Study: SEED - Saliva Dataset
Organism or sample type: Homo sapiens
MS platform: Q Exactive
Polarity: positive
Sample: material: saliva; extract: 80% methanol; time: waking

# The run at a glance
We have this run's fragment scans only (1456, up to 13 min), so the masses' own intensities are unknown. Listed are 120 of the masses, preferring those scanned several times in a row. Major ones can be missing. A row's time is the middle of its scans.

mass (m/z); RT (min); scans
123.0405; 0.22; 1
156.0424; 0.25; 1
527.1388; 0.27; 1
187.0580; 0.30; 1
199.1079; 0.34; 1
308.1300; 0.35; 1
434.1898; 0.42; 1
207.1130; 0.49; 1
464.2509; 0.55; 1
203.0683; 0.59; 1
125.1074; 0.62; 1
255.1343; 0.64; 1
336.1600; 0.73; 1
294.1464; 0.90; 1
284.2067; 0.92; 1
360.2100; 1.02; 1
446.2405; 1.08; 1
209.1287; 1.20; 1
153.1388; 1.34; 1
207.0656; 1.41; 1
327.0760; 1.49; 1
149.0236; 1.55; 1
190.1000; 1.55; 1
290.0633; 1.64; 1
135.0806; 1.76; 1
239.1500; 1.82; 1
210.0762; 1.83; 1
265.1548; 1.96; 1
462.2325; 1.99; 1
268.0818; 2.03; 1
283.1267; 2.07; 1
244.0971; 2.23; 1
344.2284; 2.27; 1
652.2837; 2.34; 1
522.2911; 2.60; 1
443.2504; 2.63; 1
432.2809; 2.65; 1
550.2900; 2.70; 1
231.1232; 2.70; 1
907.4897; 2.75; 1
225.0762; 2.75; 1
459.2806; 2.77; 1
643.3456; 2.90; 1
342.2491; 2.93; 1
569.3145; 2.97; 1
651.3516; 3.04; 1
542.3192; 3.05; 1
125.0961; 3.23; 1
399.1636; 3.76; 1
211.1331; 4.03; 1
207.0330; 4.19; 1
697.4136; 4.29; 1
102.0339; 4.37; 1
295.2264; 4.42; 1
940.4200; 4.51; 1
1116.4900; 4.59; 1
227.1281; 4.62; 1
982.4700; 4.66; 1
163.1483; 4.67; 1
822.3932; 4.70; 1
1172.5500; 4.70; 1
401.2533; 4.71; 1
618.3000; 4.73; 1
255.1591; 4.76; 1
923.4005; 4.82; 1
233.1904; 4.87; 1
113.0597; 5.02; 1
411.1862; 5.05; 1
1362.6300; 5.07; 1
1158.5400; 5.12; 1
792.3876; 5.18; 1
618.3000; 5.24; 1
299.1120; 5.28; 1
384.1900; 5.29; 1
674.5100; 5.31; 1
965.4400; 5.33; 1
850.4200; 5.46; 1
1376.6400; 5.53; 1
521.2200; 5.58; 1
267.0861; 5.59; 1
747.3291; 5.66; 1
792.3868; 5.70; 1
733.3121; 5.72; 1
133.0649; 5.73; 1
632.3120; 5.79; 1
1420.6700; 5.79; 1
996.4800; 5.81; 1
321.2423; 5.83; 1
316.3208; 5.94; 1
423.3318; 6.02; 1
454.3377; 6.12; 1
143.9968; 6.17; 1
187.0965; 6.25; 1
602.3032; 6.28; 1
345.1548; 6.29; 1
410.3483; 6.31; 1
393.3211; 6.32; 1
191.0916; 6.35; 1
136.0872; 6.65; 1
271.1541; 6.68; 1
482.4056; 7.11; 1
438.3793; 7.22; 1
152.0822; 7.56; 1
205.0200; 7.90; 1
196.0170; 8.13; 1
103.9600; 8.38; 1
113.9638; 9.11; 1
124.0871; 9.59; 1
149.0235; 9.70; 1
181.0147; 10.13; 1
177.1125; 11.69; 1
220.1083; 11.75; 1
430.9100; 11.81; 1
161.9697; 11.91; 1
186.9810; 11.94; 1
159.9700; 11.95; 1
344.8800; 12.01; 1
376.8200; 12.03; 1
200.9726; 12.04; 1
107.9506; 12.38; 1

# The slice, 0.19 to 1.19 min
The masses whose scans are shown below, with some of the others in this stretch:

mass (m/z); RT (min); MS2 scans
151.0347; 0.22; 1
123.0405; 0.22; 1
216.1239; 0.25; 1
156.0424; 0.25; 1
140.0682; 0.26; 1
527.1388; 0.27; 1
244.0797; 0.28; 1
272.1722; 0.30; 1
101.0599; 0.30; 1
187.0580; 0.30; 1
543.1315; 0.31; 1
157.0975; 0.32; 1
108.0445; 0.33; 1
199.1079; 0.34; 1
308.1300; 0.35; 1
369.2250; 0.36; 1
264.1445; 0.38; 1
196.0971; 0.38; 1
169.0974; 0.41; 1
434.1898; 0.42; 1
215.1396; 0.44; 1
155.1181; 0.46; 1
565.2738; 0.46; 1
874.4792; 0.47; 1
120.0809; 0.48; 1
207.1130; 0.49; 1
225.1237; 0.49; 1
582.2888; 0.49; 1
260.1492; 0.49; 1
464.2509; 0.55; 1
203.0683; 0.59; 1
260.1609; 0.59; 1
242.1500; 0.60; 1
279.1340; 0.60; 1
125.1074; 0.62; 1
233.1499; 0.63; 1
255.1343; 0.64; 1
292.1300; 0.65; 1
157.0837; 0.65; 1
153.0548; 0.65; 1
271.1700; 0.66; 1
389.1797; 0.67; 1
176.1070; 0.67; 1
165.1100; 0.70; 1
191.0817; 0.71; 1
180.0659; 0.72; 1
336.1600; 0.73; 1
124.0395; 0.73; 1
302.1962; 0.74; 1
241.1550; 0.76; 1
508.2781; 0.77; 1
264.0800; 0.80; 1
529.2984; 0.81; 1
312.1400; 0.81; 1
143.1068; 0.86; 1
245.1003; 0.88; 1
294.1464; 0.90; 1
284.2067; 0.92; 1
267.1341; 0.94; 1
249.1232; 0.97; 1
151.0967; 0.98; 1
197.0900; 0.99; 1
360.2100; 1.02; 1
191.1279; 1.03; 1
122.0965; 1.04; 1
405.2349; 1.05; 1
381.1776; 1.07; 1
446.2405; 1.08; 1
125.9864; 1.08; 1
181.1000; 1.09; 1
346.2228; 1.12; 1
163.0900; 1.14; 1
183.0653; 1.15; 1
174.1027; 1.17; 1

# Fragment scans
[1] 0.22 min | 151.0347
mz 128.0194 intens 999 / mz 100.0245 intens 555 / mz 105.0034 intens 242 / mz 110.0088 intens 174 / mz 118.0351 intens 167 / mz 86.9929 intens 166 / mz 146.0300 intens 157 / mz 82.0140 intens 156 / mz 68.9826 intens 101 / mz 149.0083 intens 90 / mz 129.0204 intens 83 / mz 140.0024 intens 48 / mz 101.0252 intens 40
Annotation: Probably not a sample metabolite as such: magnesium adduct ion, MgC5H7N2O2+. (p = 0.79)

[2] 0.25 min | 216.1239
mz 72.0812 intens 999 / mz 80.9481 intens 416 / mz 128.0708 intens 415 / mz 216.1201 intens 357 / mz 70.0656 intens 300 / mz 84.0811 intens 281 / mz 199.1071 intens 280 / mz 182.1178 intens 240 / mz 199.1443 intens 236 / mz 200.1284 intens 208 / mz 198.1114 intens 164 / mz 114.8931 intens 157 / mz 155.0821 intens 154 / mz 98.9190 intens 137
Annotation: Composition C10H18NO4+; not identified further. A better scan would help confirm this.

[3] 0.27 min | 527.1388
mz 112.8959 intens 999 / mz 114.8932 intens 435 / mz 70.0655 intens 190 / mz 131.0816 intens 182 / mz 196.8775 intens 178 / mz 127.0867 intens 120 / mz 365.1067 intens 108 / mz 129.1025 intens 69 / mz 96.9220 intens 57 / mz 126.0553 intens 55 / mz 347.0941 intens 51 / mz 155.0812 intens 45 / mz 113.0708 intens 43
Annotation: Fragments with one fitting formula: 131.0816 C5H11N2O2+, 129.1025 C6H13N2O+, 127.0867 C6H11N2O+, 126.0553 C6H8NO2+, 70.0655 C4H8N+. Often a marker: 70.0655 (proline immonium); isomers are possible.

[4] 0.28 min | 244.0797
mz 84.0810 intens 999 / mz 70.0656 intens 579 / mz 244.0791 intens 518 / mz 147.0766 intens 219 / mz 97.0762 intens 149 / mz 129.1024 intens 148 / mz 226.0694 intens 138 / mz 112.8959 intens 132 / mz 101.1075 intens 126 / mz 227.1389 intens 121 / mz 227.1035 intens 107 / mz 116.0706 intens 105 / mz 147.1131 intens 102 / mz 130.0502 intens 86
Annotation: Ion C8H15NNaO6+, likely [M+Na]+ of C8H15NO6; structure open. (p = 0.91).
Peak formulas, by exact mass:
  244.0791 C8H15NNaO6+ precursor
  226.0694 C8H13NNaO5+ (H2O lost)
  130.0502 C5H8NO3+
  116.0706 C5H10NO2+
  84.0810 C5H10N+
  70.0656 C4H8N+

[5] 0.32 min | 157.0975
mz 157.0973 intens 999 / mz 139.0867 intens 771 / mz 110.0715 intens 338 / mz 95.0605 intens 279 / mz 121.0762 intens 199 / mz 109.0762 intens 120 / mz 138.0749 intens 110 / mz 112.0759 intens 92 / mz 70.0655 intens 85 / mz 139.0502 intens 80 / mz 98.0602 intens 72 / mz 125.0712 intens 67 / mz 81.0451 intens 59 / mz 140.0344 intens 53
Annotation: Ion C7H13N2O2+, likely [M+H]+ of C7H12N2O2; structure open. (p = 0.97).
Peak formulas, by exact mass:
  157.0973 C7H13N2O2+ precursor
  139.0867 C7H11N2O+ (H2O lost)
  125.0712 C6H9N2O+ (CH4O lost)
  121.0762 C7H9N2+ (2 H2O lost)
  112.0759 C6H10NO+ (CH3NO lost)
  109.0762 C6H9N2+ (CH4O2 lost)
  98.0602 C5H8NO+ (C2H5NO lost)
  95.0605 C5H7N2+ (C2H6O2 lost)
  81.0451 C4H5N2+ (C3H8O2 lost)
  70.0655 C4H8N+ (C3H5NO2 lost)

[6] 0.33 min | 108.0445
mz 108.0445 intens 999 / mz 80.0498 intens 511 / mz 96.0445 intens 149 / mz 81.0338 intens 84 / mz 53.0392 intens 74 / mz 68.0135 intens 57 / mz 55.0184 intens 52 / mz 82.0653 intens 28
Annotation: Composition C6H6NO+; not identified further. (p = 0.99).
Peak formulas, by exact mass:
  108.0445 C6H6NO+ precursor
  81.0338 C5H5O+ (HCN lost)
  80.0498 C5H6N+ (CO lost)
  68.0135 C3H2NO+ (C3H4 lost)
  55.0184 C3H3O+ (C3H3N lost)
  53.0392 C4H5+ (C2HNO lost)

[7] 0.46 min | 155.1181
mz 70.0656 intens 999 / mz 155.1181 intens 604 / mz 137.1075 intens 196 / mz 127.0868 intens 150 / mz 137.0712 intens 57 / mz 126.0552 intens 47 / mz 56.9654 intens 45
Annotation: Composition C8H15N2O+; not identified further. (p = 0.99).
Peak formulas, by exact mass:
  155.1181 C8H15N2O+ precursor
  137.1075 C8H13N2+ (H2O lost)
  127.0868 C6H11N2O+ (C2H4 lost)
  70.0656 C4H8N+ (C4H7NO lost)

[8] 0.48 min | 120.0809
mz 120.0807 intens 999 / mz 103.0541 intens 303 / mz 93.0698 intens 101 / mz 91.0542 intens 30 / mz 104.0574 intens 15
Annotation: Composition C8H10N+; not identified further. Possibly formed in the source. (p = 1.00).
Peak formulas, by exact mass:
  120.0807 C8H10N+ precursor
  103.0541 C8H7+ (NH3 lost)
  93.0698 C7H9+ (HCN lost)
  91.0542 C7H7+ (CH3N lost)

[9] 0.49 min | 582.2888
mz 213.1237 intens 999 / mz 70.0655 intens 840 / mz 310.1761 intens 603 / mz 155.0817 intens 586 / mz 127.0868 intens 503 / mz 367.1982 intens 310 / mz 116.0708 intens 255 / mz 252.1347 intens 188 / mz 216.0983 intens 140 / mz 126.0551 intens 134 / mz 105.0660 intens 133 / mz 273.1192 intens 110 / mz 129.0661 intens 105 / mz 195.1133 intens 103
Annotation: Ion C25H40N7O9+, likely [M+H]+ of C25H39N7O9; structure open. (p = 0.99). Likely class: Polypeptides.
Chance of each structure for C25H39N7O9 [M+H]+:
  0.21 NC(=O)CCC(NC(=O)C(N)CO)C(=O)NCC(=O)N1CCCC1C(=O)N1CCCC1C(=O)N1CCCC1C(=O)O (in silico)
  0.79 none of these
Peak formulas, by exact mass:
  310.1761 C15H24N3O4+
  252.1347 C12H18N3O3+
  216.0983 C8H14N3O4+
  213.1237 C10H17N2O3+
  195.1133 C10H15N2O2+
  155.0817 C7H11N2O2+
  129.0661 C5H9N2O2+
  127.0868 C6H11N2O+
  126.0551 C6H8NO2+
  116.0708 C5H10NO2+
  105.0660 C3H9N2O2+
  70.0655 C4H8N+

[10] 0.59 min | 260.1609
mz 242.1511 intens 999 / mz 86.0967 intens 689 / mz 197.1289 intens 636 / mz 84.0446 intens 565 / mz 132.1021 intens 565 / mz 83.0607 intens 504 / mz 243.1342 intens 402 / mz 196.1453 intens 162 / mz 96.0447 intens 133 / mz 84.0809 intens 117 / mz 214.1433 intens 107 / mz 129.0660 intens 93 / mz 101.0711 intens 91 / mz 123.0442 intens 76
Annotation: Ion C11H22N3O4+, likely [M+H]+ of C11H21N3O4; structure open. (p = 0.97). Likely class: Carboxylic acids and derivatives.
Chance of each structure for C11H21N3O4 [M+H]+:
  0.10 Gln-Ile, CCC(C)C(NC(=O)C(N)CCC(N)=O)C(=O)O
  0.06 Gln-Leu, CC(C)CC(NC(=O)C(N)CCC(N)=O)C(=O)O
  0.84 none of these
Peak formulas, by exact mass:
  243.1342 C11H19N2O4+ (NH3 lost)
  242.1511 C11H20N3O3+ (H2O lost)
  197.1289 C10H17N2O2+ (CH5NO2 lost)
  196.1453 C10H18N3O+ (CH2O2 + H2O lost)
  132.1021 C6H14NO2+
  129.0660 C5H9N2O2+
  123.0442 C7H7O2+
  101.0711 C4H9N2O+
  96.0447 C5H6NO+
  86.0967 C5H12N+
  84.0809 C5H10N+
  84.0446 C4H6NO+
  83.0607 C4H7N2+

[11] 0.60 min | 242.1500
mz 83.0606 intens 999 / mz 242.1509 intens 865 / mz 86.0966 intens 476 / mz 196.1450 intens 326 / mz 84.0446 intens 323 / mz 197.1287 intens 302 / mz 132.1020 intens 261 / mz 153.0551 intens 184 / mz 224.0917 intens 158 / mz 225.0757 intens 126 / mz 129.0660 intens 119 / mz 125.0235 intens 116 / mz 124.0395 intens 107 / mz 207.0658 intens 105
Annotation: Appears at about the same time as scan 10, and the two masses fit one molecule, C11H21N3O4, as [M+H]+ there and [M+H-H2O]+ here. The ion is then C11H20N3O3+.
Peak formulas, by exact mass:
  242.1509 C11H20N3O3+ precursor
  197.1287 C10H17N2O2+ (CH3NO lost)
  196.1450 C10H18N3O+ (CH2O2 lost)
  153.0551 C8H9O3+ (C3H11N3 lost)
  132.1020 C6H14NO2+
  129.0660 C5H9N2O2+
  125.0235 C6H5O3+
  124.0395 C6H6NO2+
  86.0966 C5H12N+
  84.0446 C4H6NO+
  83.0606 C4H7N2+

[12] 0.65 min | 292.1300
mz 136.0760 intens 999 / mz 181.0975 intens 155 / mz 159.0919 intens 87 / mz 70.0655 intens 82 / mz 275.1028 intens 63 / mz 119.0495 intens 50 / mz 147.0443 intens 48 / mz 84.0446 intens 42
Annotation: Composition C14H18N3O4+; not identified further. (p = 1.00). Likely class: Carboxylic acids and derivatives.
Chance of each structure:
  0.15 NC(Cc1ccc(O)cc1)C(=O)NC1CCC(=O)NC1=O as [M+H]+
  0.13 tyrosylglutamine, NC(=O)CCC(NC(=O)C(N)Cc1ccc(O)cc1)C(=O)O as [M+H-H2O]+
  0.72 none of these
Peak formulas, by exact mass:
  275.1028 C14H15N2O4+ (NH3 lost)
  181.0975 C9H13N2O2+
  159.0919 C10H11N2+
  147.0443 C9H7O2+
  136.0760 C8H10NO+
  119.0495 C8H7O+
  84.0446 C4H6NO+
  70.0655 C4H8N+

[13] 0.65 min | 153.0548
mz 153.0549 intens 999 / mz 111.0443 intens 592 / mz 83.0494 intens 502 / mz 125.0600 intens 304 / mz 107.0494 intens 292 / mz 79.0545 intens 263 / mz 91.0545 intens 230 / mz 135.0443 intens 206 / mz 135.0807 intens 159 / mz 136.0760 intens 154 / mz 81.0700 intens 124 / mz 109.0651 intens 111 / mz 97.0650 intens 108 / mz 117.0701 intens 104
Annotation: Composition C8H9O3+; not identified further. (p = 1.00).
Peak formulas, by exact mass:
  153.0549 C8H9O3+ precursor
  135.0443 C8H7O2+ (H2O lost)
  125.0600 C7H9O2+ (CO lost)
  111.0443 C6H7O2+ (C2H2O lost)
  109.0651 C7H9O+ (CO2 lost)
  107.0494 C7H7O+ (CH2O2 lost)
  97.0650 C6H9O+ (C2O2 lost)
  91.0545 C7H7+ (CH2O3 lost)
  83.0494 C5H7O+ (C3H2O2 lost)
  81.0700 C6H9+ (C2O3 lost)
  79.0545 C6H7+ (C2H2O3 lost)

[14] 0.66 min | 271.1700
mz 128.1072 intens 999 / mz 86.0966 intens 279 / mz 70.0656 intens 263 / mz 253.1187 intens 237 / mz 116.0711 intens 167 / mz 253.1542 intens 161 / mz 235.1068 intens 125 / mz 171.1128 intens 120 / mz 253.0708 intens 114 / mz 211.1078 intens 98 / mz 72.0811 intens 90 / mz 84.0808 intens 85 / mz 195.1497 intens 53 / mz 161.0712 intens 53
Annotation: Fragments with one fitting formula: 86.0966 C5H12N+, 84.0808 C5H10N+, 72.0811 C4H10N+, 70.0656 C4H8N+. Often a marker: 86.0966 (leucine or isoleucine immonium), 70.0656 (proline immonium); isomers are possible.

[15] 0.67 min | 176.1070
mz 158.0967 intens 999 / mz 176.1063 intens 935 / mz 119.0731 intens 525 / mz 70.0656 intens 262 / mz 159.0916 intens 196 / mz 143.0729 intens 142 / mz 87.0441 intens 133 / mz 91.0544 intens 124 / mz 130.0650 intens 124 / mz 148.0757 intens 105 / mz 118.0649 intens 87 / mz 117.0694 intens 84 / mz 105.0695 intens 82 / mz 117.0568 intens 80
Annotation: Composition C11H14NO+; not identified further. (p = 1.00).
Peak formulas, by exact mass:
  176.1063 C11H14NO+ precursor
  158.0967 C11H12N+ (H2O lost)
  148.0757 C9H10NO+ (C2H4 lost)
  143.0729 C10H9N+•
  130.0650 C9H8N+ (C2H6O lost)
  119.0731 C8H9N+•
  118.0649 C8H8N+ (C3H6O lost)
  117.0694 C9H9+ (C2H5NO lost)
  105.0695 C8H9+ (C3H5NO lost)
  91.0544 C7H7+ (C4H7NO lost)
  70.0656 C4H8N+

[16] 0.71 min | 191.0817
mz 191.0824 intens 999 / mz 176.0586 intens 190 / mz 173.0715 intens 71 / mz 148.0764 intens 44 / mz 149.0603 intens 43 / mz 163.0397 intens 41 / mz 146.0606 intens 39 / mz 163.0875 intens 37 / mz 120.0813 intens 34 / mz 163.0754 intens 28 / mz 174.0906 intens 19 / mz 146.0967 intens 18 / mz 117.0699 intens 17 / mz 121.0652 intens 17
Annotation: Ion C10H11N2O2+, likely [M+H]+ of C10H10N2O2; structure open. (p = 0.85).
Chance of each structure for C10H10N2O2 [M+H]+:
  0.17 2,5-bis(aziridin-1-yl)-1,4-benzoquinone, O=C1C=C(N2CC2)C(=O)C=C1N1CC1
  0.06 5,8-diaminonaphthalene-1,4-diol, Nc1ccc(N)c2c(O)ccc(O)c12
  0.04 1,4-diethylpyrrolo[3,4-c]pyrrole-3,6-dione, CCc1nc(=O)c2c(CC)nc(=O)c1=2
  0.03 6,7-diamino-4-methylchromen-2-one, Cc1cc(=O)oc2cc(N)c(N)cc12
  0.70 none of these
Peak formulas, by exact mass:
  191.0824 C10H11N2O2+ precursor
  176.0586 C9H8N2O2+•
  173.0715 C10H9N2O+ (H2O lost)
  163.0875 C9H11N2O+ (CO lost)
  149.0603 C9H9O2+ (CH2N2 lost)
  148.0764 C9H10NO+ (HNCO lost)
  146.0606 C9H8NO+ (CH3NO lost)
  121.0652 C8H9O+ (C2H2N2O lost)
  120.0813 C8H10N+ (C2HNO2 lost)
  117.0699 C9H9+ (CH2N2O2 lost)

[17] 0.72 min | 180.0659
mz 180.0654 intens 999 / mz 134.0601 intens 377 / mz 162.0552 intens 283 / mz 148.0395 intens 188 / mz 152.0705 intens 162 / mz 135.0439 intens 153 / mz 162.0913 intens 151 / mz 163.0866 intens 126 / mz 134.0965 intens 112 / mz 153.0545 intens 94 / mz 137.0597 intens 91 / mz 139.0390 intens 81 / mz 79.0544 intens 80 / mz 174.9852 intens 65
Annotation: Composition C9H10NO3+; not identified further. (p = 0.99).
Peak formulas, by exact mass:
  180.0654 C9H10NO3+ precursor
  162.0552 C9H8NO2+ (H2O lost)
  153.0545 C8H9O3+ (HCN lost)
  152.0705 C8H10NO2+ (CO lost)
  148.0395 C8H6NO2+ (CH4O lost)
  139.0390 C7H7O3+ (C2H3N lost)
  137.0597 C8H9O2+ (HNCO lost)
  135.0439 C8H7O2+ (CH3NO lost)
  134.0601 C8H8NO+ (CH2O2 lost)
  79.0544 C6H7+

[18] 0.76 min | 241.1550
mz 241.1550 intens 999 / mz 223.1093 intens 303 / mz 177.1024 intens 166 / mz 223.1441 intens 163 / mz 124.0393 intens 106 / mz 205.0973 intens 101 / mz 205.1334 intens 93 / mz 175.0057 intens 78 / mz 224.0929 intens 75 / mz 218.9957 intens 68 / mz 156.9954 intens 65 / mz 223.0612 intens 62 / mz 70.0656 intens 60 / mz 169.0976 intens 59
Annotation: Best ion formula, uncertain: C12H21N2O3+.

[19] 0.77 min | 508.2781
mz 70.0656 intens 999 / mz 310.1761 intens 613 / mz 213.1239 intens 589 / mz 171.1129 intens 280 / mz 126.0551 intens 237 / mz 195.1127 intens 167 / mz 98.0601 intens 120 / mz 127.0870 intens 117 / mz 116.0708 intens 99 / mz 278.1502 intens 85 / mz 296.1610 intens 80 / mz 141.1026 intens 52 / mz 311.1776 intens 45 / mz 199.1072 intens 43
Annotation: Tentatively CC(O)C(N)C(=O)N1CCCC1C(=O)N1CCCC1C(=O)N1CCCC1C(=O)N1CCCC1C(=O)O or a related isomer (C24H37N5O7, [M+H]+). (p = 0.67). Likely class: Polypeptides.
Peak formulas, by exact mass:
  310.1761 C15H24N3O4+
  296.1610 C14H22N3O4+
  278.1502 C14H20N3O3+
  213.1239 C10H17N2O3+
  199.1072 C9H15N2O3+
  195.1127 C10H15N2O2+
  171.1129 C8H15N2O2+
  141.1026 C7H13N2O+
  127.0870 C6H11N2O+
  126.0551 C6H8NO2+
  116.0708 C5H10NO2+
  98.0601 C5H8NO+
  70.0656 C4H8N+

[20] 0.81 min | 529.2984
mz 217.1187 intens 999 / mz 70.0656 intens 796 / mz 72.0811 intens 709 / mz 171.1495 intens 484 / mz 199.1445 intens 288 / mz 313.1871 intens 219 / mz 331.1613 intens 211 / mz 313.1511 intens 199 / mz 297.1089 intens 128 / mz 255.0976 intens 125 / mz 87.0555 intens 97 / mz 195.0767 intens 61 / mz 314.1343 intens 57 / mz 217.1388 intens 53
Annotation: Ion C23H41N6O8+, likely [M+H]+ of C23H40N6O8; structure open. (p = 0.98). Likely class: Polypeptides.
Chance of each structure for C23H40N6O8 [M+H]+:
  0.17 CC(C)C(N)C(=O)NC(C(=O)NC(CC(N)=O)C(=O)N1CCCC1C(=O)NC(C(=O)O)C(C)O)C(C)C (in silico)
  0.83 none of these
Peak formulas, by exact mass:
  331.1613 C13H23N4O6+
  314.1343 C13H20N3O6+
  313.1511 C13H21N4O5+
  297.1089 C13H17N2O6+
  255.0976 C11H15N2O5+
  217.1187 C9H17N2O4+
  199.1445 C10H19N2O2+
  195.0767 C9H11N2O3+
  171.1495 C9H19N2O+
  87.0555 C3H7N2O+
  72.0811 C4H10N+
  70.0656 C4H8N+

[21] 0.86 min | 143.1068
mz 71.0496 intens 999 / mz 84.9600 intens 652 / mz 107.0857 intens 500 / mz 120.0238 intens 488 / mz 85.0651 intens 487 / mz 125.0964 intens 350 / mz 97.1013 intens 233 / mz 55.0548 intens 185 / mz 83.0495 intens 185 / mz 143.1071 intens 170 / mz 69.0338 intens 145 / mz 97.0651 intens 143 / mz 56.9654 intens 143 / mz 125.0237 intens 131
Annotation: Ion C8H15O2+, likely [M+H]+ of C8H14O2; structure open. (p = 0.86).
Peak formulas, by exact mass:
  143.1071 C8H15O2+ precursor
  125.0964 C8H13O+ (H2O lost)
  107.0857 C8H11+ (2 H2O lost)
  97.1013 C7H13+ (CH2O2 lost)
  97.0651 C6H9O+ (C2H6O lost)
  85.0651 C5H9O+ (C3H6O lost)
  83.0495 C5H7O+ (C3H8O lost)
  71.0496 C4H7O+ (C4H8O lost)
  69.0338 C4H5O+ (C4H10O lost)
  55.0548 C4H7+ (C4H8O2 lost)

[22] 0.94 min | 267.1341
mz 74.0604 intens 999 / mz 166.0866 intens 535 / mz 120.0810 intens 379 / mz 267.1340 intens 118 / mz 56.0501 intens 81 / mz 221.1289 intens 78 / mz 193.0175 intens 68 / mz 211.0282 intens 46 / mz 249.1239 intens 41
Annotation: [M+H]+, C13H18N2O4, CC(O)C(N)C(=O)NC(Cc1ccccc1)C(=O)O, H-Thr-Phe-OH [level 2]. Compound class: Carboxylic acids and derivatives.
Peak formulas, by exact mass:
  267.1340 C13H19N2O4+ precursor
  249.1239 C13H17N2O3+ (H2O lost)
  221.1289 C12H17N2O2+ (CH2O2 lost)
  166.0866 C9H12NO2+
  120.0810 C8H10N+ phenylalanine immonium
  74.0604 C3H8NO+
  56.0501 C3H6N+

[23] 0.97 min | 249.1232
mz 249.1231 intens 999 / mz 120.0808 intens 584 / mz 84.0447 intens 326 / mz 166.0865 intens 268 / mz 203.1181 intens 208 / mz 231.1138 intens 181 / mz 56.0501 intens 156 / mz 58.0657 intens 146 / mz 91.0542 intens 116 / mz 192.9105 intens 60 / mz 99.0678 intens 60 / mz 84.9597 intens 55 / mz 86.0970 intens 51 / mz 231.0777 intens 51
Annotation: Appears at about the same time as scan 22, and together they fit one molecule, C13H18N2O4, as [M+H]+ there and [M+H-H2O]+ here. The ion is then C13H17N2O3+.
Peak formulas, by exact mass:
  249.1231 C13H17N2O3+ precursor
  231.1138 C13H15N2O2+ (H2O lost)
  203.1181 C12H15N2O+ (CH2O2 lost)
  166.0865 C9H12NO2+ (C4H5NO lost)
  120.0808 C8H10N+
  91.0542 C7H7+
  86.0970 C5H12N+
  84.0447 C4H6NO+
  58.0657 C3H8N+
  56.0501 C3H6N+

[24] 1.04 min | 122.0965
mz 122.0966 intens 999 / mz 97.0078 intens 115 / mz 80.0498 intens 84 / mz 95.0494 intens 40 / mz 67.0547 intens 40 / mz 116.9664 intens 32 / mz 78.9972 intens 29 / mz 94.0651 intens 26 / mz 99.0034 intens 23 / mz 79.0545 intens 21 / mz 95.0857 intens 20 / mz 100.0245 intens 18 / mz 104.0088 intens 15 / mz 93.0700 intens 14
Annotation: Composition C8H12N+; not identified further.

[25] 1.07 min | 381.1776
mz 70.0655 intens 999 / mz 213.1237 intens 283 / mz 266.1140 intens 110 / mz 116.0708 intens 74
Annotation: Ion C17H25N4O6+, likely [M+H]+ of C17H24N4O6; structure open. (p = 0.99). Likely class: Polypeptides.
Chance of each structure for C17H24N4O6 [M+H]+:
  0.20 O=C1CCC(C(=O)NCC(=O)N2CCCC2C(=O)N2CCCC2C(=O)O)N1 (in silico)
  0.80 none of these
Peak formulas, by exact mass:
  266.1140 C12H16N3O4+
  213.1237 C10H17N2O3+
  116.0708 C5H10NO2+
  70.0655 C4H8N+

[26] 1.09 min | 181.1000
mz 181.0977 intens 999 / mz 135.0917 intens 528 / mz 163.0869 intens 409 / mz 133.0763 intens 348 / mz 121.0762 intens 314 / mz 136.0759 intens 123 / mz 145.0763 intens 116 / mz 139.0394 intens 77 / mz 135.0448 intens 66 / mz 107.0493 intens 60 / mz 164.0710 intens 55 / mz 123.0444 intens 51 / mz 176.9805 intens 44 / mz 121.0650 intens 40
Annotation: Composition C9H13N2O2+; not identified further. (p = 0.92).
Peak formulas, by exact mass:
  181.0977 C9H13N2O2+ precursor
  164.0710 C9H10NO2+ (NH3 lost)
  163.0869 C9H11N2O+ (H2O lost)
  145.0763 C9H9N2+ (2 H2O lost)
  136.0759 C8H10NO+ (CH3NO lost)
  135.0917 C8H11N2+ (CH2O2 lost)
  135.0448 C8H7O2+ (CH6N2 lost)
  133.0763 C8H9N2+ (CH4O2 lost)
  123.0444 C7H7O2+ (C2H6N2 lost)
  121.0762 C7H9N2+ (C2H4O2 lost)
  121.0650 C8H9O+ (CH4N2O lost)
  107.0493 C7H7O+ (C2H6N2O lost)

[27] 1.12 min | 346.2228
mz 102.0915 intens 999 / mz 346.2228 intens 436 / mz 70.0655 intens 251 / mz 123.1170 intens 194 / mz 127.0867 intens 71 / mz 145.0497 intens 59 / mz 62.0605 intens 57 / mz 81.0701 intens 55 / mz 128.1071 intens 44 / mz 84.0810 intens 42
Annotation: Ion C17H32NO6+, likely [M+H]+ of C17H31NO6; structure open. (p = 0.97).
Chance of each structure for C17H31NO6 [M+H]+:
  0.16 CC1(C)CC(OC(=O)CCC(=O)OCCO)CC(C)(C)N1CCO (in silico)
  0.05 CC1(C)CC(OCCOC(=O)CCC(=O)O)CC(C)(C)N1CCO (in silico)
  0.79 none of these
Peak formulas, by exact mass:
  346.2228 C17H32NO6+ precursor
  145.0497 C6H9O4+
  128.1071 C7H14NO+
  123.1170 C9H15+
  102.0915 C5H12NO+
  84.0810 C5H10N+
  81.0701 C6H9+
  70.0655 C4H8N+
  62.0605 C2H8NO+

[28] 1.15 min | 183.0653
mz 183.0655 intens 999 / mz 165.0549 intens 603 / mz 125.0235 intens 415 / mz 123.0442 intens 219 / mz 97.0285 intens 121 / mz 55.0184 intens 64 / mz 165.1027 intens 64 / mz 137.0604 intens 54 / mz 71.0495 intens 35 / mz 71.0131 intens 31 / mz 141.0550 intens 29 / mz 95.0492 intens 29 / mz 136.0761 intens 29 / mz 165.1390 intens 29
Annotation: Ion C9H11O4+, likely [M+H]+ of C9H10O4; structure open. (p = 0.96).
Peak formulas, by exact mass:
  183.0655 C9H11O4+ precursor
  165.0549 C9H9O3+ (H2O lost)
  141.0550 C7H9O3+ (C2H2O lost)
  137.0604 C8H9O2+ (CH2O2 lost)
  125.0235 C6H5O3+ (C3H6O lost)
  123.0442 C7H7O2+ (C2H4O2 lost)
  97.0285 C5H5O2+ (C4H6O2 lost)
  95.0492 C6H7O+ (C3H4O3 lost)
  71.0495 C4H7O+
  71.0131 C3H3O2+
  55.0184 C3H3O+

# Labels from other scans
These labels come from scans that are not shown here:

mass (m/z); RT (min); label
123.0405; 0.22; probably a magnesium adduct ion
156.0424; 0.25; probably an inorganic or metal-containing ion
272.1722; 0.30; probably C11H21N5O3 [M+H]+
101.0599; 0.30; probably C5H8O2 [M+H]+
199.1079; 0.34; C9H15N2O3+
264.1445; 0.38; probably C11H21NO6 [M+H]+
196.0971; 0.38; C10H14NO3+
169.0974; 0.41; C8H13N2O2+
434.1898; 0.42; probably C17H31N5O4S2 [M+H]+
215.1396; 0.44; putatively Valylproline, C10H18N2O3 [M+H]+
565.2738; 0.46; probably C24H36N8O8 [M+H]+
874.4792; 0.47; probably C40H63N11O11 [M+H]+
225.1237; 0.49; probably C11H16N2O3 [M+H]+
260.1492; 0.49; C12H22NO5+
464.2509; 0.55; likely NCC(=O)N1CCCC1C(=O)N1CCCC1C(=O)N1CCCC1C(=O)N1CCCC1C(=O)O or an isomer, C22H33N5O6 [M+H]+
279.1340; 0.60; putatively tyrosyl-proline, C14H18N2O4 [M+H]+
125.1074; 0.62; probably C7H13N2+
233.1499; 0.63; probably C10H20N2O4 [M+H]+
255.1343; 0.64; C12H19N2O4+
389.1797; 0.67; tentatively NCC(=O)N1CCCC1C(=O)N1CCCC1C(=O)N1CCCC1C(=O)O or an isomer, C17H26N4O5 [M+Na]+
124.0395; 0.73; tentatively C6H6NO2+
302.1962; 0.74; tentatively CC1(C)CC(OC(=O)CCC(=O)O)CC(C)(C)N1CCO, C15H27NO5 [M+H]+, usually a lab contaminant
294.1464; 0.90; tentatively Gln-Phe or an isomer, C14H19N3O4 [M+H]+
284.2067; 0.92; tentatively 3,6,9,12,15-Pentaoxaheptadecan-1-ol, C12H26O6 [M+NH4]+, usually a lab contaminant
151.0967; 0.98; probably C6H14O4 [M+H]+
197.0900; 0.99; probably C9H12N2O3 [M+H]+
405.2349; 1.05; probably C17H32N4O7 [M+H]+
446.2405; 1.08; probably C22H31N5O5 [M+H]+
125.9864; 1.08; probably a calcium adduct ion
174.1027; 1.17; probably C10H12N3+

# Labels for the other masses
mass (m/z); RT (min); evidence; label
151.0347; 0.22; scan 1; probably a magnesium adduct ion
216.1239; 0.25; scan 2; probably C10H18NO4+
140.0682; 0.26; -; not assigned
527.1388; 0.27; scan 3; not assigned
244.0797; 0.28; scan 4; probably C8H15NO6 [M+Na]+
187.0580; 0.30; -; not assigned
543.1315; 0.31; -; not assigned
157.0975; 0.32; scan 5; probably C7H12N2O2 [M+H]+
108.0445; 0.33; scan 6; C6H6NO+
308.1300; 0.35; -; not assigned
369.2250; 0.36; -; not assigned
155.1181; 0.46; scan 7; C8H15N2O+
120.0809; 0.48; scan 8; C8H10N+
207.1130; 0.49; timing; probably [M+H-H2O]+ of the molecule that gives 225.1237 (C11H16N2O3)
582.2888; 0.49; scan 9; probably C25H39N7O9 [M+H]+
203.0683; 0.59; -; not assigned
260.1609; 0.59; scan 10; probably C11H21N3O4 [M+H]+
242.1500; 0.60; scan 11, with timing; probably [M+H-H2O]+ of the molecule that gives 260.1609 (C11H21N3O4)
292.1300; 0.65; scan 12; C14H18N3O4+
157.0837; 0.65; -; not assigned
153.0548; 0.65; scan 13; C8H9O3+
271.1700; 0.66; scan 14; not assigned
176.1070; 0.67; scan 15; C11H14NO+
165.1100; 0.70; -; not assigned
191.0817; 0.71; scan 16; probably C10H10N2O2 [M+H]+
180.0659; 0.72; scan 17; C9H10NO3+
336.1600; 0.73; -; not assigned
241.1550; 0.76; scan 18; tentatively C12H21N2O3+
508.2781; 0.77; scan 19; tentatively CC(O)C(N)C(=O)N1CCCC1C(=O)N1CCCC1C(=O)N1CCCC1C(=O)N1CCCC1C(=O)O or an isomer, C24H37N5O7 [M+H]+
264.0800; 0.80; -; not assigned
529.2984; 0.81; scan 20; probably C23H40N6O8 [M+H]+
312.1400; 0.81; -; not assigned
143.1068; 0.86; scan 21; probably C8H14O2 [M+H]+
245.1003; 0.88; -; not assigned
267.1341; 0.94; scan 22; putatively H-Thr-Phe-OH, C13H18N2O4 [M+H]+
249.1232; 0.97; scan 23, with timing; probably [M+H-H2O]+ of the molecule that gives 267.1341 (putatively H-Thr-Phe-OH)
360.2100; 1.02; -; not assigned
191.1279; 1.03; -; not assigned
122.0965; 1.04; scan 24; probably C8H12N+
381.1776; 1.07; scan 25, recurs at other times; probably C17H24N4O6 [M+H]+ (perhaps background, or a peak's tail)
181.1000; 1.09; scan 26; C9H13N2O2+
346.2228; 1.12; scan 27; probably C17H31NO6 [M+H]+
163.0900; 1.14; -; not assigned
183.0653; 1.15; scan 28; probably C9H10O4 [M+H]+

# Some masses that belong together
- At 0.49 min, 2 masses probably come from one molecule, C11H16N2O3: 225.1237 [M+H]+ and 207.1130 [M+H-H2O]+.
- At 0.59 min, 2 masses probably come from one molecule, C11H21N3O4: 260.1609 [M+H]+ and 242.1500 [M+H-H2O]+.
- At 0.94 min, 2 masses probably come from one molecule, putatively H-Thr-Phe-OH (C13H18N2O4): 267.1341 [M+H]+ and 249.1232 [M+H-H2O]+.